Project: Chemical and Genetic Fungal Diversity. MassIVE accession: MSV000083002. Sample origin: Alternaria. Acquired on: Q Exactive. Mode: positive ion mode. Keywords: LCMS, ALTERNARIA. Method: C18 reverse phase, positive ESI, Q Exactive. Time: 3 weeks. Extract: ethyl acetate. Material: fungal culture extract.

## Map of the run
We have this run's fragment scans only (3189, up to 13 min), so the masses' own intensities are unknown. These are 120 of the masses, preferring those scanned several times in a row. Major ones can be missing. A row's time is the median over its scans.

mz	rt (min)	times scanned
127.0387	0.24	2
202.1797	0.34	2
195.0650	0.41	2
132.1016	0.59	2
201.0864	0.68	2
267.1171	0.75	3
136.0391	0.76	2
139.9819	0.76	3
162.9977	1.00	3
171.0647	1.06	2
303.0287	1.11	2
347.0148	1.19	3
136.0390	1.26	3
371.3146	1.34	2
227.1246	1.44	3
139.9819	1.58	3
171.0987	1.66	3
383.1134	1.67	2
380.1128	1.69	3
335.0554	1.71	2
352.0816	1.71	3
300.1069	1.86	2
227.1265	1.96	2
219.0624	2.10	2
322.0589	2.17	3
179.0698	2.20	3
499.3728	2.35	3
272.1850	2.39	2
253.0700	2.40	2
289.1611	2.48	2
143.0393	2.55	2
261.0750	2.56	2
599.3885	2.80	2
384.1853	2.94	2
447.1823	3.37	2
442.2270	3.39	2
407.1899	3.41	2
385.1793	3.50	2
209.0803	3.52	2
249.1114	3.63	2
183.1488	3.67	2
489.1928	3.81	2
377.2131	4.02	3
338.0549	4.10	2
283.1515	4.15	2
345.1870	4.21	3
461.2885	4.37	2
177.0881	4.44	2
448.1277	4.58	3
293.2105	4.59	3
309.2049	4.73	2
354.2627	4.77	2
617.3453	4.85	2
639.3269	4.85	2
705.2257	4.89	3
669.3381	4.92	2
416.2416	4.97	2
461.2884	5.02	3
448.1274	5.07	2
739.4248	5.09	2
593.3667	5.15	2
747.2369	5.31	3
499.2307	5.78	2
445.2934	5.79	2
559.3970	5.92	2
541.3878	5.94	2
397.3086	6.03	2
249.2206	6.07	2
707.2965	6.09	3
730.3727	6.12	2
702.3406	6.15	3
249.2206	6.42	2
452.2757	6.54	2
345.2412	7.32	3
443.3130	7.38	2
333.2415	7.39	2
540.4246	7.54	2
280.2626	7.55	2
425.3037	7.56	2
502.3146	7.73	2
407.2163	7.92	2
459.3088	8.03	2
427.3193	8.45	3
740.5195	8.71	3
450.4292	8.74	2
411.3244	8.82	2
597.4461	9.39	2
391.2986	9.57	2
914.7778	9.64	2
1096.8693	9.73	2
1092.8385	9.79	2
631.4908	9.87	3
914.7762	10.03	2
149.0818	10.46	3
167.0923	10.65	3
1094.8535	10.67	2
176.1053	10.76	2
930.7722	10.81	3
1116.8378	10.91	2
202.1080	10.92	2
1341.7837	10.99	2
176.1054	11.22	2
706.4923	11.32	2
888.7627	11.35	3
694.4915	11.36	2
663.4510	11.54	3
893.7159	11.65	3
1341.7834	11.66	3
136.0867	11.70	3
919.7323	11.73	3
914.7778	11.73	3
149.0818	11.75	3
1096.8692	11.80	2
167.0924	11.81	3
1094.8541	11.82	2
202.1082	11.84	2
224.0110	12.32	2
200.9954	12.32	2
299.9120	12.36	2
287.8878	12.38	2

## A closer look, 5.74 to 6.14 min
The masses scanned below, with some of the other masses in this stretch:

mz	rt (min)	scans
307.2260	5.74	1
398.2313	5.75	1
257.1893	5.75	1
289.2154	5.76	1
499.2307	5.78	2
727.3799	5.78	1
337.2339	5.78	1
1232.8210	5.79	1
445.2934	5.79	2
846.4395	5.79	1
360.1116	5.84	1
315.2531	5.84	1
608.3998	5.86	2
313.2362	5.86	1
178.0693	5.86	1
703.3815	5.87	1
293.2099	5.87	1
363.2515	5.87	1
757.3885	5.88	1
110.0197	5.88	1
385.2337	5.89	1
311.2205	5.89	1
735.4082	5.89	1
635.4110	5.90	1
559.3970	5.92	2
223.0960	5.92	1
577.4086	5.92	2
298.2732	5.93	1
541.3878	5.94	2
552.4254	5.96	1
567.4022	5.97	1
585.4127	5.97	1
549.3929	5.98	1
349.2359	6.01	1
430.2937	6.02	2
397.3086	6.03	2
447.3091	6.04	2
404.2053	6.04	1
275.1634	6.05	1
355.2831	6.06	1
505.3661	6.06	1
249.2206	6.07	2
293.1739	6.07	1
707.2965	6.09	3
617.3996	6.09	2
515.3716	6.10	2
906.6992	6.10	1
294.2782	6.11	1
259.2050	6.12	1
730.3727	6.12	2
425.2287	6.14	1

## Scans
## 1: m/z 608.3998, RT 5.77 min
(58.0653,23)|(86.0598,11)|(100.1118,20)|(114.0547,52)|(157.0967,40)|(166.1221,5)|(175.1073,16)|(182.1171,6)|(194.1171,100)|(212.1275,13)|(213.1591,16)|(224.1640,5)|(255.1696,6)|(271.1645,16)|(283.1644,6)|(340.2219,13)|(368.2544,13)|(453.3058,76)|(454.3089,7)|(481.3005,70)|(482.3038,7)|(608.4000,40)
Fragment formulas: 481.3005 C24H41N4O6+, 453.3058 C23H41N4O5+, 194.1171 C11H16NO2+, 114.0547 C5H8NO2+. The ion is C31H54N5O7+. Likely class: Peptidomimetics.

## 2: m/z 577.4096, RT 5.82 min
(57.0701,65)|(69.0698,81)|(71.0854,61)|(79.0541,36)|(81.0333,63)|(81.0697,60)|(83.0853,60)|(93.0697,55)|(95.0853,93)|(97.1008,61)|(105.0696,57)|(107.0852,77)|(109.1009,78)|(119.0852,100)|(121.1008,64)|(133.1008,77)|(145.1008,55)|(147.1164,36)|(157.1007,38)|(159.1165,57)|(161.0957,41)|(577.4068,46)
Fragments: 119.0852 C9H11+, 95.0853 C7H11+. Ion formula probably C34H57O7+.

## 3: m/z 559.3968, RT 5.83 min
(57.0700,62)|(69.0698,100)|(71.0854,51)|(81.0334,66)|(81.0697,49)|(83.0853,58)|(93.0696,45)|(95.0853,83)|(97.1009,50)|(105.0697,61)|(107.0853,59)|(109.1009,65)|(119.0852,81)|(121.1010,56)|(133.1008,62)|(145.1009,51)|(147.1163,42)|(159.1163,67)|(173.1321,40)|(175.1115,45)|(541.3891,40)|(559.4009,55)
Ion formula probably C34H55O6+.

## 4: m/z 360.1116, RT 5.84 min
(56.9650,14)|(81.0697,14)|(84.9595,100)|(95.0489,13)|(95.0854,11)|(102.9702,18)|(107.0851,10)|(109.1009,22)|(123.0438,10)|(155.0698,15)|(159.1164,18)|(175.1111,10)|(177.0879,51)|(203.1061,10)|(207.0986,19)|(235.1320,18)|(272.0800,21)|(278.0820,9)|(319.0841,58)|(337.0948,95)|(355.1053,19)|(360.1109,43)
Fragments with one fitting formula: 159.1164 C12H15+, 155.0698 C8H11O3+, 109.1009 C8H13+, 95.0489 C6H7O+, 81.0697 C6H9+. No formula scored well. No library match.

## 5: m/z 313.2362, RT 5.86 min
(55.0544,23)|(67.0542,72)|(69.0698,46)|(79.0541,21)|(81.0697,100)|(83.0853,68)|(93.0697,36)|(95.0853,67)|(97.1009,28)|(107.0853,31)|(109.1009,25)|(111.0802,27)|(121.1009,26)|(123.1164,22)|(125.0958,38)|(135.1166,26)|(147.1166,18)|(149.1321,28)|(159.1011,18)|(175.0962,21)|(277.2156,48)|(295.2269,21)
Assigned product ions: 83.0853 C6H11+, 81.0697 C6H9+, 67.0542 C5H7+. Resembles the [M+H]+ spectrum of FA 18:2;O (m/z 297.2424); the precursor differs by +O. So [M+H]+ of C18H32O4. Most simply an extra oxygen (hydroxylated or oxidized form), position undetermined. Treat the relationship as a lead only.

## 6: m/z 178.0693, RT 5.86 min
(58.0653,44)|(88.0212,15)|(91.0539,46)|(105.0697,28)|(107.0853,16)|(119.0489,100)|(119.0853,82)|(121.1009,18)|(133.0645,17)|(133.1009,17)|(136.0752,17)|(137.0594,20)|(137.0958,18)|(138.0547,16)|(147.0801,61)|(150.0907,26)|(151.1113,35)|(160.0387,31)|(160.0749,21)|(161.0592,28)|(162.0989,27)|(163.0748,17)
Fragments with one fitting formula: 119.0853 C9H11+, 105.0697 C8H9+, 91.0539 C7H7+, 58.0653 C3H8N+. No formula scored well. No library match.

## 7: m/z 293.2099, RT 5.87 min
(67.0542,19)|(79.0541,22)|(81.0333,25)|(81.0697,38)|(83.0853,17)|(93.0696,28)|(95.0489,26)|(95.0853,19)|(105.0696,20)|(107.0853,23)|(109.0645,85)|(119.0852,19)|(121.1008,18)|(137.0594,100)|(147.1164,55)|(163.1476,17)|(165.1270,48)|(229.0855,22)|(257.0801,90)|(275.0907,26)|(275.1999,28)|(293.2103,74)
Fragment formulas: 275.1999 C18H27O2+, 165.1270 C11H17O+, 147.1164 C11H15+, 137.0594 C8H9O2+, 109.0645 C7H9O+, 81.0697 C6H9+. The ion is C18H29O3+.

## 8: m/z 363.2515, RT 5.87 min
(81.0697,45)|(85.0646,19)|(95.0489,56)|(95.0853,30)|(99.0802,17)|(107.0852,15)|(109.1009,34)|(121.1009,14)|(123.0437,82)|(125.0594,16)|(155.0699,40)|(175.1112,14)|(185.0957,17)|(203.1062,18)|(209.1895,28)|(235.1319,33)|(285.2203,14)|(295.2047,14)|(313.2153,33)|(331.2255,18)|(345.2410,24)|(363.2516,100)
Assigned ions: 123.0437 C7H7O2+, 95.0489 C6H7O+, 81.0697 C6H9+. The ion is C22H35O4+. Likely class: Prenol lipids.

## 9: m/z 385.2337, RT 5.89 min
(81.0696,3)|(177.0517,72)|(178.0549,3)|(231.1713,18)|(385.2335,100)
Peaks explained: 231.1713 C14H24NaO+, 177.0517 C8H10NaO3+, 81.0696 C6H9+. C22H34NaO4+; most likely C22H34O4 as [M+Na]+. No structure assigned. Likely class: Prenol lipids.
Candidates for C22H34O4 [M+Na]+, with the chance of each: Bicycloalternarene 5, COC1CCC(=O)C(CC2C(C(C)=CCC=C(C)C)CCC2(C)O)=C1O 7%; Tricycloalternarene 11b, COC1CCC2=C(CC3C(C(C)CCCC(C)CO)=CCC3(C)O2)C1=O 5%; Tricycloalternarene 11a, COC1CCC(=O)C2=C1OC1(C)CC=C(C(C)CCCC(C)CO)C1C2 3%; not listed 85%

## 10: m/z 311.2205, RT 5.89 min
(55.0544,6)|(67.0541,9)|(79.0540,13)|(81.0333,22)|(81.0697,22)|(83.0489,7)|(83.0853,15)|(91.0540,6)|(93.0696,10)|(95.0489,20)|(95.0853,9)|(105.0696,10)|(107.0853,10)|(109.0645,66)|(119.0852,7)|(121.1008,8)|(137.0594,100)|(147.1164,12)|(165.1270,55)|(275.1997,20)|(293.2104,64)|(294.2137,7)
Assigned product ions: 137.0594 C8H9O2+, 109.0645 C7H9O+. The ion is C18H31O4+.

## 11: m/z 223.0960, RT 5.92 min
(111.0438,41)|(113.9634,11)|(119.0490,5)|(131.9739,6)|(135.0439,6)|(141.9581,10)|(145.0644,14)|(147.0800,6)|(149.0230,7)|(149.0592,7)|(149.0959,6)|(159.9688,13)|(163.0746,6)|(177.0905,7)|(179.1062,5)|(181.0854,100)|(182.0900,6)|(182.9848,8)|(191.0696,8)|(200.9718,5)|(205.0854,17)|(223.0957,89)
C12H15O4+; most likely C12H14O4 as [M+H]+. No structure assigned.

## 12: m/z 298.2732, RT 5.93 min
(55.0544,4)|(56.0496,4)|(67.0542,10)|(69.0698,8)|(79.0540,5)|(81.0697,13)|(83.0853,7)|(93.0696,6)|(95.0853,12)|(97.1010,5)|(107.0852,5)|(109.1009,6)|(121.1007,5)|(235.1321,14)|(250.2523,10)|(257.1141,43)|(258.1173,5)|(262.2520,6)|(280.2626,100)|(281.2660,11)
Fragment formulas: 280.2626 C18H34NO+, 95.0853 C7H11+, 81.0697 C6H9+. C18H36NO2+; most likely C18H35NO2 as [M+H]+. No structure assigned.

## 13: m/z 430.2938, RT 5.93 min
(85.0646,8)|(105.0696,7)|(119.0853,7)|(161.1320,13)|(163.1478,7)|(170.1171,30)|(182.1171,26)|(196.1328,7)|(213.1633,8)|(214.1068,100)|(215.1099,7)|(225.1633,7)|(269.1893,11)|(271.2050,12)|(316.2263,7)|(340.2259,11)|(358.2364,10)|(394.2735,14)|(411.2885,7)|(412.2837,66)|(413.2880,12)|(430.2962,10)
The precursor loses H2O (water) to 412.2837. Level 2: C26H39NO4 | [M+H]+ | c1(O)c(C(=O)C2C3C(C)CC(C)CC3C=CC2C2(C)OC2C)c(O)c(C(C)CC)n1C

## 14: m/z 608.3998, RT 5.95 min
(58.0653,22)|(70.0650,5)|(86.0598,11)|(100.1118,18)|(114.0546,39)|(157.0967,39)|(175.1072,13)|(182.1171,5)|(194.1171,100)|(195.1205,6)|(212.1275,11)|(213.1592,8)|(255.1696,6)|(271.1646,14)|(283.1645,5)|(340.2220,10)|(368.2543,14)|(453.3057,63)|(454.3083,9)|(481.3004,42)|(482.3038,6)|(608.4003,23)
Fragments: 481.3004 C24H41N4O6+, 453.3057 C23H41N4O5+, 194.1171 C11H16NO2+, 157.0967 C7H13N2O2+. C31H54N5O7+; most likely C31H53N5O7 as [M+H]+. No structure assigned. Likely class: Peptidomimetics.
Candidates for C31H53N5O7 [M+H]+, with the chance of each: CCC(C)C1NC(=O)C2CCCN2C(=O)C(C(C)CC)OC(=O)CCNC(=O)C(C)N(C)C(=O)C(C(C)CC)N(C)C1=O 7%; CCC(C)C1N=C(O)C2CCCN2C(=O)C(CC(C)C)OC(=O)CCN=C(O)C(C)N(C)C(=O)C(C(C)CC)N(C)C1=O 6%; not listed 87%

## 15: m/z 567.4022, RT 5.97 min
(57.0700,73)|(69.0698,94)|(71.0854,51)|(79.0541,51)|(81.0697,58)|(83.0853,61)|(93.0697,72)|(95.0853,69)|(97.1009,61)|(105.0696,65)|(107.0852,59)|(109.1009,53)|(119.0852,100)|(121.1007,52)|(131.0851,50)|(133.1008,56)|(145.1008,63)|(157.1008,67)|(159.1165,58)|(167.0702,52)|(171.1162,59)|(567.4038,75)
Peaks explained: 119.0852 C9H11+, 93.0697 C7H9+, 69.0698 C5H9+, 57.0700 C4H9+. The ion is C36H55O5+.

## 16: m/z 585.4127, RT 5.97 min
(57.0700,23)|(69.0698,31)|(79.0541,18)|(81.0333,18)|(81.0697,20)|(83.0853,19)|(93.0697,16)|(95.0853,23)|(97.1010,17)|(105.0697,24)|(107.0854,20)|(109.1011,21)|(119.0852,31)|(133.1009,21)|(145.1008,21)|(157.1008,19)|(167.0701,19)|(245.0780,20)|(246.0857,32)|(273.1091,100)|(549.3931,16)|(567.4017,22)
Mass differences fit H2O to 567.4017, 2 H2O to 549.3931. Ion formula probably C36H57O6+. This ion alone may not settle the call.

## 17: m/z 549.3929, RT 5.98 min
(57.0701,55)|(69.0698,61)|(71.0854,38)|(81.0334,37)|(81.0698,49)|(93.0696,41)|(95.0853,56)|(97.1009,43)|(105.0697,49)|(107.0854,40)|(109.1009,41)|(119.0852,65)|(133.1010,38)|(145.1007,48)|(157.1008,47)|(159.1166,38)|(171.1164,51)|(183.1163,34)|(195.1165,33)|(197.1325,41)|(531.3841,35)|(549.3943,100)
The ion is C36H53O4+. This ion alone may not settle the call.

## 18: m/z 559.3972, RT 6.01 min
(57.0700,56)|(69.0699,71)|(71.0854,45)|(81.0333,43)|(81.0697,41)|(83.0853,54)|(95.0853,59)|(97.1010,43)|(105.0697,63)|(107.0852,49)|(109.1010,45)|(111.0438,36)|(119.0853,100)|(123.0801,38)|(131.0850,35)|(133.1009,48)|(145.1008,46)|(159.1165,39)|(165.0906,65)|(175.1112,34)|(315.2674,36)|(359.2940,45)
Fragments: 165.0906 C10H13O2+, 119.0853 C9H11+, 105.0697 C8H9+, 69.0699 C5H9+. Ion formula probably C34H55O6+.

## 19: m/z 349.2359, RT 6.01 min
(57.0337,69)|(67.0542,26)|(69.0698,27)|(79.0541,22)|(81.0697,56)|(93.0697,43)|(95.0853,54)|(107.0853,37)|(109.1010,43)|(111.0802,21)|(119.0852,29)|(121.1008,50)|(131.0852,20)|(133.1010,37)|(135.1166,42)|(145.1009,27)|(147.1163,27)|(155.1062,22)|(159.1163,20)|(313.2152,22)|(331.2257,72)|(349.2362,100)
Assigned ions: 331.2257 C21H31O3+, 95.0853 C7H11+, 81.0697 C6H9+. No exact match. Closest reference: FA 18:2;O3 ([M+H-2H2O]+ 293.2111), shifted by +56.0262 (+C3H4O). That gives C21H33O4+. The scaffold is a hypothesis.

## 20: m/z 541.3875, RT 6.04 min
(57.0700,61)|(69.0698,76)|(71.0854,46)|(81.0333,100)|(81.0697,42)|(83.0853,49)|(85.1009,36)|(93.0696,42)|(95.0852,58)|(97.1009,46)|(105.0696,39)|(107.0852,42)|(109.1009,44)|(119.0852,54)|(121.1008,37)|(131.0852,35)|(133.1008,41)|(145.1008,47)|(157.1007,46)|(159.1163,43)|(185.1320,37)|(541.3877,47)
Assigned product ions: 119.0852 C9H11+, 95.0852 C7H11+, 83.0853 C6H11+, 81.0333 C5H5O+, 69.0698 C5H9+, 57.0700 C4H9+. The ion is C34H53O5+.

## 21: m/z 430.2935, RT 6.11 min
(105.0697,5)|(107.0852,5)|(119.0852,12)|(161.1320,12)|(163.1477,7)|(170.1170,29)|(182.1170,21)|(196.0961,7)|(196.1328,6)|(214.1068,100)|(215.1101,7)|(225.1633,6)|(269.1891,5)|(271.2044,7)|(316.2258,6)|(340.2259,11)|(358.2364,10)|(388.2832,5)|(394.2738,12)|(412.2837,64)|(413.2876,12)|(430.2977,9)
Peaks explained: 412.2837 C26H38NO3+, 394.2738 C26H36NO2+, 214.1068 C10H16NO4+, 182.1170 C10H16NO2+, 170.1170 C9H16NO2+, 119.0852 C9H11+. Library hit: CCC(C)c1c(O)c(C(=O)C2C3C(C)CC(C)CC3C=CC2C2(C)OC2C)c(O)n1C; C26H39NO4; [M+H]+. Regioisomers cannot be ruled out by MS2.

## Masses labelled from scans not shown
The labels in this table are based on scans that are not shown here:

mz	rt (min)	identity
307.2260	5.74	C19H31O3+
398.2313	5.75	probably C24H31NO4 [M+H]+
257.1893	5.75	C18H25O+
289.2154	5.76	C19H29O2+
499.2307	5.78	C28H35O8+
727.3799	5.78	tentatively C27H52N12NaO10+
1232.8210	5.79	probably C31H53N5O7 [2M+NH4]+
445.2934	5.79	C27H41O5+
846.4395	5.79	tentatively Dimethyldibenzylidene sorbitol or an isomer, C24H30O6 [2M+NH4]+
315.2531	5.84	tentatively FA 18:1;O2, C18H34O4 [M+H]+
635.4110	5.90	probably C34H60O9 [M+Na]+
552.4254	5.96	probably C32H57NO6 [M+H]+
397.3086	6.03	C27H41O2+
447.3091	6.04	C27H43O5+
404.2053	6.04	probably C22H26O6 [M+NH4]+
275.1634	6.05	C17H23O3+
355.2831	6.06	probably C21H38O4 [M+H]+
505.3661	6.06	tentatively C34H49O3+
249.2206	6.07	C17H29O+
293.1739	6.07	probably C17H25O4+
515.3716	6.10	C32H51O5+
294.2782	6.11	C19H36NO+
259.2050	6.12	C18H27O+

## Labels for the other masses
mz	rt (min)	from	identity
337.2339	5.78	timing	probably [M+Na]+ of the molecule that gives 315.2531 (tentatively FA 18:1;O2)
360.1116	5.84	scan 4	unknown
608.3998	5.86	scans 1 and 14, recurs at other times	probably C31H53N5O7 [M+H]+ (perhaps background, or a peak's tail)
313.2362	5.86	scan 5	probably C18H32O4 [M+H]+
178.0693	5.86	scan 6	unknown
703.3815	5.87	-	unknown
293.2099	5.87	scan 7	C18H29O3+
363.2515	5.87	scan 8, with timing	probably [M+H]+ of the molecule that gives 385.2337 (C22H34O4)
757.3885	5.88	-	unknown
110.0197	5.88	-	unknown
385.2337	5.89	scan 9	probably C22H34O4 [M+Na]+
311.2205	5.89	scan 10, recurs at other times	C18H31O4+ (perhaps background, or a peak's tail)
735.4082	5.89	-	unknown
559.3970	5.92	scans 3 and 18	tentatively C34H55O6+
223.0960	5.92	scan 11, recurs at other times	probably C12H14O4 [M+H]+ (perhaps background, or a peak's tail)
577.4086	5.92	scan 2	tentatively C34H57O7+
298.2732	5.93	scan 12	probably C18H35NO2 [M+H]+
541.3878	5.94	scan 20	C34H53O5+
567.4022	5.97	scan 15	C36H55O5+
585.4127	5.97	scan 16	tentatively C36H57O6+
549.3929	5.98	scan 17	probably C36H53O4+
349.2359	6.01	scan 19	C21H33O4+
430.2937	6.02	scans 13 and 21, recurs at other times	putatively CCC(C)c1c(O)c(C(=O)C2C3C(C)CC(C)CC3C=CC2C2(C)OC2C)c(O)n1C, C26H39NO4 [M+H]+ (perhaps background, or a peak's tail)
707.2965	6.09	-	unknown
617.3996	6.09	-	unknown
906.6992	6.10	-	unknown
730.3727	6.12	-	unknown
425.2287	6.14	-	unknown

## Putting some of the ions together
- At 5.84 min, 2 masses probably come from one molecule, tentatively FA 18:1;O2 (C18H34O4): 315.2531 [M+H]+ and 337.2339 [M+Na]+.
- At 5.89 min, 2 masses probably come from one molecule, C22H34O4: 385.2337 [M+Na]+ and 363.2515 [M+H]+.